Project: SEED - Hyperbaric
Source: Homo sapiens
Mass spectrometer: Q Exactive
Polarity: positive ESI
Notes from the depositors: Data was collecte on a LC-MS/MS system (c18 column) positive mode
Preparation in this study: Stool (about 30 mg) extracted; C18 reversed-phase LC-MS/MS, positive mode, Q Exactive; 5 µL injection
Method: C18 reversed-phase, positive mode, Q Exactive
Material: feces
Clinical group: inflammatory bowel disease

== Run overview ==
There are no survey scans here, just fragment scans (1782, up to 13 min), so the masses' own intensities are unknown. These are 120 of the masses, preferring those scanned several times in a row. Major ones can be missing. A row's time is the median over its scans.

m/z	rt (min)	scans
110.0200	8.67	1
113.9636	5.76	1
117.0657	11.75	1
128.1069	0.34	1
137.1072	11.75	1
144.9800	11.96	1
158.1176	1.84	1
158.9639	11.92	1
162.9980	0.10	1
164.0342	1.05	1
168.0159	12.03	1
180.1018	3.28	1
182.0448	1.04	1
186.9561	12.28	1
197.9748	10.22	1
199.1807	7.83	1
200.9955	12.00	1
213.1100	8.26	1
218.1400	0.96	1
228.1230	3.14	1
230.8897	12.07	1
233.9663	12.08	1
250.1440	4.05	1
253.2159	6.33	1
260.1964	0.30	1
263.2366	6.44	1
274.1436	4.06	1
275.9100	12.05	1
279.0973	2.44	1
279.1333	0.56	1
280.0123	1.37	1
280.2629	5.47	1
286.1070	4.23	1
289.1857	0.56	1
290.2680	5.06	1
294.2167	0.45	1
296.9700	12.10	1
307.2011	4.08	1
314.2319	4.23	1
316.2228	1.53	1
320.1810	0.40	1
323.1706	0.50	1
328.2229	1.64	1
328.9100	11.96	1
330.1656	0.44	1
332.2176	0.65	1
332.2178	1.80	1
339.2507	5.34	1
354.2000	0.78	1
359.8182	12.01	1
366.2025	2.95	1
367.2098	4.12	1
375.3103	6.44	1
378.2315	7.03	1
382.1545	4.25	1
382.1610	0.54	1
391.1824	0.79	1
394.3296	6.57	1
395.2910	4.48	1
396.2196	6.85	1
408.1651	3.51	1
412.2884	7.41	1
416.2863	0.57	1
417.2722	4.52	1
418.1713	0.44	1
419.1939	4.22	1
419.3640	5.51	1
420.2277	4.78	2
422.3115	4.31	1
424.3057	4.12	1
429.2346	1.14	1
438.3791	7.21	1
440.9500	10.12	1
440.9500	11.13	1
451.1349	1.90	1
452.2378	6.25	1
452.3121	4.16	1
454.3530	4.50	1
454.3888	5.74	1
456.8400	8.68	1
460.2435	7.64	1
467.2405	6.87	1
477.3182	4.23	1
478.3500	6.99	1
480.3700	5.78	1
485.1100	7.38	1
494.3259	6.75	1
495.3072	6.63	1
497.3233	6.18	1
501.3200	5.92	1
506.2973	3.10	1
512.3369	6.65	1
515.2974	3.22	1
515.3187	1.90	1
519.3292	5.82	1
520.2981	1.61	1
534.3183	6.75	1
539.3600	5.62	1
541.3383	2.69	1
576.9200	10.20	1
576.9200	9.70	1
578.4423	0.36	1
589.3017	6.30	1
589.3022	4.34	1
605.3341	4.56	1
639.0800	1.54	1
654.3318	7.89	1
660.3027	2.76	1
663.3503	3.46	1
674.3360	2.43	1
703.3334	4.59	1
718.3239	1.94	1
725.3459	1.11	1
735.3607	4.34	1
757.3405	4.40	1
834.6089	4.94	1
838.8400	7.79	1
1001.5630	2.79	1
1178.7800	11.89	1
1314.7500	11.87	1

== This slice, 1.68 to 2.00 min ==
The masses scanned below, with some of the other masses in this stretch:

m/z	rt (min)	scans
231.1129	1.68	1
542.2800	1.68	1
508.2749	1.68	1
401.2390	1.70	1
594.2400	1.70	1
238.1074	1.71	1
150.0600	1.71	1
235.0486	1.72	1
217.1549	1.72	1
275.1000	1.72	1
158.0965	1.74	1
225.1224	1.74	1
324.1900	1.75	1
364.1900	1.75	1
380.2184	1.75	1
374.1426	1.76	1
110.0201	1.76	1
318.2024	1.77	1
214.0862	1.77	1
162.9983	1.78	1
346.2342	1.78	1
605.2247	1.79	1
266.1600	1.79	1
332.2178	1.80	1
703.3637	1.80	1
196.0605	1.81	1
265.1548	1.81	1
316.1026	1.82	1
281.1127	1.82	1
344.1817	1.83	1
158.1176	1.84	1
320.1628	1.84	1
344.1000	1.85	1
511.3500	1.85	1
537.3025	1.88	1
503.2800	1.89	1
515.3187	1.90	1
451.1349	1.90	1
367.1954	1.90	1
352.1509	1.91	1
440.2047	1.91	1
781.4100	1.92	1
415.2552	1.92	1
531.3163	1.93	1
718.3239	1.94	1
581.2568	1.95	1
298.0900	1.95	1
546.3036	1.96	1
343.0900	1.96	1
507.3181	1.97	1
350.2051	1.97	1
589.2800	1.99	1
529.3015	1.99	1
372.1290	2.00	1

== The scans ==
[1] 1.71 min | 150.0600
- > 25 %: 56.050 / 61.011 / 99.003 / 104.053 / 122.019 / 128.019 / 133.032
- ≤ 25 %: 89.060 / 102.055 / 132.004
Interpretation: Ion C5H12NO2S+, likely [M+H]+ of C5H11NO2S; structure open. Likely class: Carboxylic acids and derivatives.
Assigned peaks: 133.032 = C5H9O2S+; 104.053 = C4H10NS+; 102.055 = C4H8NO2+; 89.060 = C4H9O2+; 61.011 = C2H5S+; 56.050 = C3H6N+

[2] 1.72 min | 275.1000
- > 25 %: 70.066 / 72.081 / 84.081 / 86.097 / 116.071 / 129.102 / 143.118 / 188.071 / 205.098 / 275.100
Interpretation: Tentative composition C12H16N2NaO4+.
Assigned peaks: 275.100 = precursor; 205.098 = C11H13N2O2+; 188.071 = C11H10NO2+; 129.102 = C6H13N2O+; 116.071 = C5H10NO2+; 86.097 = C5H12N+; 84.081 = C5H10N+; 72.081 = C4H10N+; 70.066 = C4H8N+

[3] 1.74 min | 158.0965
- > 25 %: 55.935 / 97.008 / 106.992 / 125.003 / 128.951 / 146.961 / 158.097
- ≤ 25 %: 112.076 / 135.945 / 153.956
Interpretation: Tentative composition C11H12N+. Possibly formed in the source. Some main peaks are unassigned, so the spectrum may be mixed.

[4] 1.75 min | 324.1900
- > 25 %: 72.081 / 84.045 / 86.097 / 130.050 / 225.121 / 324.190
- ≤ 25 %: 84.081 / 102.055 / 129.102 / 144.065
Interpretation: Tentative composition C14H27N3NaO4+. Another ion of the same compound would help confirm this.
Assigned peaks: 324.190 = precursor; 225.121 = C9H18N2NaO3+; 144.065 = C6H10NO3+; 130.050 = C5H8NO3+; 129.102 = C6H13N2O+; 102.055 = C4H8NO2+; 86.097 = C5H12N+; 84.081 = C5H10N+; 84.045 = C4H6NO+; 72.081 = C4H10N+

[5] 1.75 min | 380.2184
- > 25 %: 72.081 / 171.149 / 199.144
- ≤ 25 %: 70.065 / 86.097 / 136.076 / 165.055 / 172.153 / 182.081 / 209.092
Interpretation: Likely Val-Val-Tyr, CC(C)C(N)C(=O)NC(C(=O)NC(Cc1ccc(O)cc1)C(=O)O)C(C)C or a close isomer (C19H29N3O5, [M+H]+). Likely class: Polypeptides.
Assigned peaks: 209.092 = C10H13N2O3+; 199.144 = C10H19N2O2+; 182.081 = C9H12NO3+; 171.149 = C9H19N2O+; 165.055 = C9H9O3+; 136.076 = C8H10NO+; 86.097 = C5H12N+; 72.081 = C4H10N+; 70.065 = C4H8N+

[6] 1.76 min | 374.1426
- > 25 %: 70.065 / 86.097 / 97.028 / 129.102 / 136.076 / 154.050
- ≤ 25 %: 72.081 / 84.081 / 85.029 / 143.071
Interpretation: Tentative composition C16H24NO9+. This scan alone may not settle the call.
Assigned peaks: 154.050 = C7H8NO3+; 143.071 = C7H11O3+; 97.028 = C5H5O2+; 85.029 = C4H5O2+

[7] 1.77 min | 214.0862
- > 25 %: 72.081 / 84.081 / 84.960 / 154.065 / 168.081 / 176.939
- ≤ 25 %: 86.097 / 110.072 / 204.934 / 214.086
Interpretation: Composition C13H12NO2+; not identified further.

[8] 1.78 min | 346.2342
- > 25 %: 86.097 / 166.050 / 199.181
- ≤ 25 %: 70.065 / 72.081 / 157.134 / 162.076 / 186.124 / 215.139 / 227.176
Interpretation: Ion C16H32N3O5+, likely [M+H]+ of C16H31N3O5; structure open. Likely class: Polypeptides.
Assigned peaks: 227.176 = C12H23N2O2+; 215.139 = C10H19N2O3+; 199.181 = C11H23N2O+; 186.124 = C8H16N3O2+; 166.050 = C8H8NO3+; 162.076 = C6H12NO4+; 157.134 = C8H17N2O+; 86.097 = C5H12N+; 72.081 = C4H10N+; 70.065 = C4H8N+

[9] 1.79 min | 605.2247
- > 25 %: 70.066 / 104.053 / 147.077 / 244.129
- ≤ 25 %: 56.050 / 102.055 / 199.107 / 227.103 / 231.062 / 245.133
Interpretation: By mass alone: 147.077 C5H11N2O3+, 102.055 C4H8NO2+, 70.066 C4H8N+, 56.050 C3H6N+.

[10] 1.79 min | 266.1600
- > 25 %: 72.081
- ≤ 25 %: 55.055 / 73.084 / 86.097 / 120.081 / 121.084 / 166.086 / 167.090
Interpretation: Tentative formulas, best first: C11H24NO6+ 0.70. Under C11H24NO6+: assigned ions: 166.086 C9H12NO2+, 55.055 C4H7+.

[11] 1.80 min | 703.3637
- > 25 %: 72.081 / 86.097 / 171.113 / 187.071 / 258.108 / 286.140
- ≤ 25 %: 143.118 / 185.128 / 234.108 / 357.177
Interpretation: By mass alone: 143.118 C7H15N2O+, 86.097 C5H12N+, 72.081 C4H10N+.

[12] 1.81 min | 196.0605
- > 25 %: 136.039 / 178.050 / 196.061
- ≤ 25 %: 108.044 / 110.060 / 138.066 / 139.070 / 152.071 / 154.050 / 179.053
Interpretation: Neutral formula C9H9NO4 ([M+H]+); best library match N-Acetyl Mesalazine, SMILES CC(=O)Nc1ccc(O)c(C(=O)O)c1. No standard was run, so an isomer is possible. Belongs to Benzenoids / Benzene and substituted derivatives.
Assigned peaks: 196.061 = precursor; 178.050 = C9H8NO3+; 154.050 = C7H8NO3+; 152.071 = C8H10NO2+; 136.039 = C7H6NO2+; 110.060 = C6H8NO+; 108.044 = C6H6NO+

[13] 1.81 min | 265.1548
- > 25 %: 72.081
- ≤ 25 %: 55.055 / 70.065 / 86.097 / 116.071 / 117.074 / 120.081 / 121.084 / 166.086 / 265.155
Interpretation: Tentative: Valylphenylalanine (C14H20N2O3, [M+H]+), C(N)(C(=O)NC(Cc1ccccc1)C(=O)O)C(C)C, or a close isomer. Belongs to Carboxylic acids and derivatives.
Assigned peaks: 265.155 = precursor; 166.086 = C9H12NO2+; 120.081 = C8H10N+; 116.071 = C5H10NO2+; 86.097 = C5H12N+; 72.081 = C4H10N+; 70.065 = C4H8N+; 55.055 = C4H7+

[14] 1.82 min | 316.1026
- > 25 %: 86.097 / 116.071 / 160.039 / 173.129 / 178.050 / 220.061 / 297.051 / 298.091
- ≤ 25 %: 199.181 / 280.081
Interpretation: Ion C13H18NO8+, likely [M+H]+ of C13H17NO8; structure open.
Assigned peaks: 298.091 = C13H16NO7+; 280.081 = C13H14NO6+; 220.061 = C11H10NO4+; 178.050 = C9H8NO3+; 160.039 = C9H6NO2+; 116.071 = C5H10NO2+; 86.097 = C5H12N+

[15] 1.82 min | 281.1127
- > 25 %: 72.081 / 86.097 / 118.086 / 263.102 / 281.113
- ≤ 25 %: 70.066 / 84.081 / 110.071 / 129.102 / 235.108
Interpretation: Ion C13H17N2O5+, likely [M+H]+ of C13H16N2O5; structure open.
Candidates for C13H16N2O5 [M+H]+, with the chance of each: CC(C)C(NC(=O)c1cccc(NC=O)c1O)C(=O)O (in silico), p=20%; not listed, p=80%
Assigned peaks: 281.113 = precursor; 263.102 = C13H15N2O4+; 235.108 = C12H15N2O3+; 129.102 = C6H13N2O+; 118.086 = C5H12NO2+; 86.097 = C5H12N+; 84.081 = C5H10N+; 72.081 = C4H10N+; 70.066 = C4H8N+

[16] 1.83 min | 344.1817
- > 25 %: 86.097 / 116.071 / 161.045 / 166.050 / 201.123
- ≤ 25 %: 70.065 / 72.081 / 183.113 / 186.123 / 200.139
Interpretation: Ion C15H26N3O6+, likely [M+H]+ of C15H25N3O6; structure open.
Candidates for C15H25N3O6 [M+H]+, with the chance of each: Asp-Ile-Pro, CCC(C)C(NC(=O)C(N)CC(=O)O)C(=O)N1CCCC1C(=O)O, p=6%; Asp-Leu-Pro, CC(C)CC(NC(=O)C(N)CC(=O)O)C(=O)N1CCCC1C(=O)O, p=4%; not listed, p=90%
Assigned peaks: 201.123 = C9H17N2O3+; 200.139 = C9H18N3O2+; 186.123 = C8H16N3O2+; 183.113 = C9H15N2O2+; 166.050 = C8H8NO3+; 161.045 = C6H9O5+; 116.071 = C5H10NO2+; 86.097 = C5H12N+; 72.081 = C4H10N+; 70.065 = C4H8N+

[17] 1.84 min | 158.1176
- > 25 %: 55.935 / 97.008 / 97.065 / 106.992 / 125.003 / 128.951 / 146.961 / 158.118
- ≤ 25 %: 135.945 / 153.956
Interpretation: Composition C8H16NO2+; not identified further. This scan alone may not settle the call. Some main peaks are unassigned, so the spectrum may be mixed.

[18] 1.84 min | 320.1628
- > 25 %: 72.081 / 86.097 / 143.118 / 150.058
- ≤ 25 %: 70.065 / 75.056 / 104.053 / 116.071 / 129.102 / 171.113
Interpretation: Ion C13H26N3O4S+, likely [M+H]+ of C13H25N3O4S; structure open.
Candidates for C13H25N3O4S [M+H]+, with the chance of each: Gly-Ile-Met, CCC(C)C(NC(=O)CN)C(=O)NC(CCSC)C(=O)O, p=18%; not listed, p=82%
Assigned peaks: 171.113 = C8H15N2O2+; 150.058 = C5H12NO2S+; 143.118 = C7H15N2O+; 129.102 = C6H13N2O+; 116.071 = C5H10NO2+; 104.053 = C4H10NS+; 86.097 = C5H12N+; 75.056 = C2H7N2O+; 72.081 = C4H10N+; 70.065 = C4H8N+

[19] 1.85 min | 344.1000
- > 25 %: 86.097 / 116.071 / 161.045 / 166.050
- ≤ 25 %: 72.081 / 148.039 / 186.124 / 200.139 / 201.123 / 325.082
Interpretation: By mass alone: 116.071 C5H10NO2+, 86.097 C5H12N+, 72.081 C4H10N+.

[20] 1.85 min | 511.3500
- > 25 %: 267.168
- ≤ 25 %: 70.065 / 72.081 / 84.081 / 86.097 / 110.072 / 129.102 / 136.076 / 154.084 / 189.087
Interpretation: By mass alone: 136.076 C8H10NO+, 129.102 C6H13N2O+, 86.097 C5H12N+, 72.081 C4H10N+, 70.065 C4H8N+.

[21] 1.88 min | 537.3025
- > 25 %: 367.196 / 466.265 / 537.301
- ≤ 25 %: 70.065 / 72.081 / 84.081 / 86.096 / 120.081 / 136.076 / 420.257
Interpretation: Tentative composition C25H41N6O7+. Another ion of the same compound would help confirm this.
Assigned peaks: 537.301 = precursor; 466.265 = C22H36N5O6+; 367.196 = C12H27N6O7+; 136.076 = C8H10NO+; 120.081 = C8H10N+; 86.096 = C5H12N+; 84.081 = C5H10N+; 72.081 = C4H10N+; 70.065 = C4H8N+

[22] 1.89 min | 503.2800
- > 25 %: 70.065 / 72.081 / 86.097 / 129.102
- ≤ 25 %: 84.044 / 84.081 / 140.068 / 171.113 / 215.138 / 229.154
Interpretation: By mass alone: 171.113 C8H15N2O2+, 86.097 C5H12N+, 84.081 C5H10N+, 84.044 C4H6NO+, 72.081 C4H10N+, 70.065 C4H8N+.

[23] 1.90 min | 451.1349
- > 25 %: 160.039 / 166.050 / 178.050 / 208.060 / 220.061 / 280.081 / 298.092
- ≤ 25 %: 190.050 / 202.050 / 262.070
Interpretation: Tentative formulas, best first: C20H23N2O10+ 0.57. The first would be C20H22N2O10 as [M+H]+. Under C20H23N2O10+: assigned ions: 298.092 C13H16NO7+, 280.081 C13H14NO6+, 262.070 C13H12NO5+, 220.061 C11H10NO4+, 208.060 C10H10NO4+, 202.050 C11H8NO3+, 190.050 C10H8NO3+, 178.050 C9H8NO3+, 166.050 C8H8NO3+, 160.039 C9H6NO2+.

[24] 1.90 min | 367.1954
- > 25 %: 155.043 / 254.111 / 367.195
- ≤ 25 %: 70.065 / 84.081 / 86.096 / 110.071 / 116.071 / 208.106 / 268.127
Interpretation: Ion C15H28N4NaO5+, likely [M+Na]+ of C15H28N4O5; structure open.
Assigned peaks: 367.195 = precursor; 268.127 = C10H19N3NaO4+; 254.111 = C9H17N3NaO4+; 208.106 = C8H15N3NaO2+; 155.043 = C4H8N2NaO3+; 116.071 = C5H10NO2+; 110.071 = C5H8N3+; 86.096 = C5H12N+; 84.081 = C5H10N+; 70.065 = C4H8N+

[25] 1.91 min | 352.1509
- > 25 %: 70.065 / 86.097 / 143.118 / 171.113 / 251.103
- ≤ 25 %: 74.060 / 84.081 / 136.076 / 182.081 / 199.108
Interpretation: Tentative composition C16H22N3O6+.
Assigned peaks: 251.103 = C12H15N2O4+; 199.108 = C9H15N2O3+; 182.081 = C9H12NO3+; 171.113 = C8H15N2O2+; 143.118 = C7H15N2O+; 136.076 = C8H10NO+; 86.097 = C5H12N+; 84.081 = C5H10N+; 74.060 = C3H8NO+; 70.065 = C4H8N+

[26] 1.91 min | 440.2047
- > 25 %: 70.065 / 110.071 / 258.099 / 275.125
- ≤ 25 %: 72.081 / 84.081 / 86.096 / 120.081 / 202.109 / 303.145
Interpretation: Ion C21H26N7O4+, likely [M+H]+ of C21H25N7O4; structure open.
Candidates for C21H25N7O4 [M+H]+, with the chance of each: NC(Cc1cnc[nH]1)C(=O)NC(Cc1cnc[nH]1)C(=O)NC(Cc1ccccc1)C(=O)O, p=39%; NC(Cc1cnc[nH]1)C(=O)NC(Cc1ccccc1)C(=O)NC(Cc1cnc[nH]1)C(=O)O, p=20%; NC(Cc1ccccc1)C(=O)NC(Cc1cnc[nH]1)C(=O)NC(Cc1cnc[nH]1)C(=O)O, p=10%; not listed, p=31%
Assigned peaks: 303.145 = C15H19N4O3+; 275.125 = C12H15N6O2+; 258.099 = C12H12N5O2+; 202.109 = C10H12N5+; 120.081 = C8H10N+; 110.071 = C5H8N3+; 86.096 = C5H12N+; 84.081 = C5H10N+; 72.081 = C4H10N+; 70.065 = C4H8N+

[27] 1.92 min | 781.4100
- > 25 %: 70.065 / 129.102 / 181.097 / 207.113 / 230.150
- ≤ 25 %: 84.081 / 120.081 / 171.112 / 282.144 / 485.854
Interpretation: Tentative composition C38H58N6NaO10+. Another ion of the same compound would help confirm this.
Assigned peaks: 230.150 = C10H20N3O3+; 207.113 = C11H15N2O2+; 181.097 = C9H13N2O2+; 171.112 = C8H15N2O2+; 129.102 = C6H13N2O+; 120.081 = C8H10N+; 84.081 = C5H10N+; 70.065 = C4H8N+

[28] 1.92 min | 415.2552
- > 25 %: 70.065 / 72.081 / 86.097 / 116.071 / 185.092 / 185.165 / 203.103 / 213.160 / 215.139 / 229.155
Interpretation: Ion C19H35N4O6+, likely [M+H]+ of C19H34N4O6; structure open. Likely class: Polypeptides.
Candidates for C19H34N4O6 [M+H]+, with the chance of each: CCC(C)C(N)C(=O)NC(C(=O)N1CCCC1C(=O)NC(CO)C(=O)O)C(C)C (in silico), p=16%; CCC(C)C(NC(=O)C(N)C(C)C)C(=O)N1CCCC1C(=O)NC(CO)C(=O)O (in silico), p=4%; not listed, p=80%
Assigned peaks: 229.155 = C11H21N2O3+; 215.139 = C10H19N2O3+; 213.160 = C11H21N2O2+; 203.103 = C8H15N2O4+; 185.165 = C10H21N2O+; 185.092 = C8H13N2O3+; 116.071 = C5H10NO2+; 86.097 = C5H12N+; 72.081 = C4H10N+; 70.065 = C4H8N+

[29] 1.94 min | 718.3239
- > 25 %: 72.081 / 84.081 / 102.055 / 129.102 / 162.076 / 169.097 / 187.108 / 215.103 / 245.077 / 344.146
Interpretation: Tentative formulas, best first: C28H52N3O18+ 0.16. By mass alone: 169.097 C8H13N2O2+, 129.102 C6H13N2O+, 102.055 C4H8NO2+, 84.081 C5H10N+, 72.081 C4H10N+.

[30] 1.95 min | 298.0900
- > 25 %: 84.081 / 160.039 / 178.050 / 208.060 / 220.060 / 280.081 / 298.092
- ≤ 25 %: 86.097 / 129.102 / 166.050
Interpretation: Composition C13H16NO7+; not identified further.
Candidates for C13H17NO8 [M+H-H2O]+, with the chance of each: O=C(O)c1ccc(O)c(NCC(=O)C(O)C(O)C(O)CO)c1 (in silico), p=6%; O=C(O)c1cc(NC2OC(CO)C(O)C(O)C2O)ccc1O, p=4%; O=C(O)c1cccc(O)c1NCC(=O)C(O)C(O)C(O)CO (in silico), p=3%; not listed, p=87%
Assigned peaks: 298.092 = precursor; 280.081 = C13H14NO6+; 220.060 = C11H10NO4+; 208.060 = C10H10NO4+; 178.050 = C9H8NO3+; 166.050 = C8H8NO3+; 160.039 = C9H6NO2+; 86.097 = C5H12N+; 84.081 = C5H10N+

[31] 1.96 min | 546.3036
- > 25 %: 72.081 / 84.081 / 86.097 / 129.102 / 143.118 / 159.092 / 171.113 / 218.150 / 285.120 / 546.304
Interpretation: Tentative composition C26H40N7O6+.
Assigned peaks: 546.304 = precursor; 285.120 = C11H17N4O5+; 218.150 = C9H20N3O3+; 171.113 = C8H15N2O2+; 159.092 = C10H11N2+; 143.118 = C7H15N2O+; 129.102 = C6H13N2O+; 86.097 = C5H12N+; 84.081 = C5H10N+; 72.081 = C4H10N+

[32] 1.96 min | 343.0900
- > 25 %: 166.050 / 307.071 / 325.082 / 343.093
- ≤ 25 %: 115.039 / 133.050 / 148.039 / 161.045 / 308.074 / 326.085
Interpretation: Composition C17H15N2O6+; not identified further.
Assigned peaks: 343.093 = precursor; 325.082 = C17H13N2O5+; 307.071 = C17H11N2O4+; 166.050 = C8H8NO3+; 161.045 = C6H9O5+; 133.050 = C5H9O4+

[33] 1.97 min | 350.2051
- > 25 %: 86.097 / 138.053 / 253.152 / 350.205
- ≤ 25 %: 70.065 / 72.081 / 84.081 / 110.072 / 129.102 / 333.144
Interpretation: Ion C16H29N3NaO4+, likely [M+Na]+ of C16H29N3O4; structure open.
Assigned peaks: 350.205 = precursor; 253.152 = C11H22N2NaO3+; 138.053 = C5H9NNaO2+; 129.102 = C6H13N2O+; 110.072 = C5H8N3+; 86.097 = C5H12N+; 84.081 = C5H10N+; 72.081 = C4H10N+; 70.065 = C4H8N+

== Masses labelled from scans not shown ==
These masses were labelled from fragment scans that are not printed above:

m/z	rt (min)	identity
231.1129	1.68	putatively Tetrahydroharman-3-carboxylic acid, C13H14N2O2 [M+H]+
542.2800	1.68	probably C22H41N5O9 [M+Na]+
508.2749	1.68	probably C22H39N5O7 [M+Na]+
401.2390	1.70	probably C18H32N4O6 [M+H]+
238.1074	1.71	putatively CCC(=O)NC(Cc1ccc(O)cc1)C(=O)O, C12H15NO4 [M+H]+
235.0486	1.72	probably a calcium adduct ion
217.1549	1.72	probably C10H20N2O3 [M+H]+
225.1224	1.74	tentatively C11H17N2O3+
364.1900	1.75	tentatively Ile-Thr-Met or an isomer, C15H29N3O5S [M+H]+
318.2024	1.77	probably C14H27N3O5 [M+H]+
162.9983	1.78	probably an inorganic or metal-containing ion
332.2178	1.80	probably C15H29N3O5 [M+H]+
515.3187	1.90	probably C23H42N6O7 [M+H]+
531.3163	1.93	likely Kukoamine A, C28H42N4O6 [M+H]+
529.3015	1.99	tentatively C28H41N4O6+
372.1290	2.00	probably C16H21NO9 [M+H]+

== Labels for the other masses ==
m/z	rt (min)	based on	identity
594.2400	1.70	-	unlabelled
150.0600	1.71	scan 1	probably C5H11NO2S [M+H]+
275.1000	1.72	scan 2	tentatively C12H16N2NaO4+
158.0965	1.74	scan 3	tentatively C11H12N+ (the spectrum may be mixed)
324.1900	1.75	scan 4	tentatively C14H27N3NaO4+
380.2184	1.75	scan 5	likely Val-Val-Tyr or an isomer, C19H29N3O5 [M+H]+
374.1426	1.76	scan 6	tentatively C16H24NO9+
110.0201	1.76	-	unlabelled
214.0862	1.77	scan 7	probably C13H12NO2+
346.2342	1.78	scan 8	probably C16H31N3O5 [M+H]+
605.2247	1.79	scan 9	unlabelled
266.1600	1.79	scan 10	unlabelled
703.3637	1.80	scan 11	unlabelled
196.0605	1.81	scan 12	putatively N-Acetyl Mesalazine, C9H9NO4 [M+H]+
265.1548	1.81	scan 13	tentatively Valylphenylalanine or an isomer, C14H20N2O3 [M+H]+
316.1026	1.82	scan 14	probably C13H17NO8 [M+H]+
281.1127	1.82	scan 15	probably C13H16N2O5 [M+H]+
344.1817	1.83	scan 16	probably C15H25N3O6 [M+H]+
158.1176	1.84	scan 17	probably C8H16NO2+ (the spectrum may be mixed)
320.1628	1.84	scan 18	probably C13H25N3O4S [M+H]+
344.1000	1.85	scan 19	unlabelled
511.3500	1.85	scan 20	unlabelled
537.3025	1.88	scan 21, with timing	tentatively C25H41N6O7+, though it may just be [M+Na]+ of the molecule that gives 515.3187 (C23H42N6O7)
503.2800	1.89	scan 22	unlabelled
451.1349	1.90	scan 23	unlabelled
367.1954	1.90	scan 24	probably C15H28N4O5 [M+Na]+
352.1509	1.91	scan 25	tentatively C16H22N3O6+
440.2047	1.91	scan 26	probably C21H25N7O4 [M+H]+
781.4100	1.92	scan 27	tentatively C38H58N6NaO10+
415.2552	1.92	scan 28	probably C19H34N4O6 [M+H]+
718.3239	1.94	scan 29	unlabelled
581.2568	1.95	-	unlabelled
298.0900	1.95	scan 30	C13H16NO7+
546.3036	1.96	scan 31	tentatively C26H40N7O6+
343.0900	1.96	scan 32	C17H15N2O6+
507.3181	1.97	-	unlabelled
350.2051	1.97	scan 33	probably C16H29N3O4 [M+Na]+
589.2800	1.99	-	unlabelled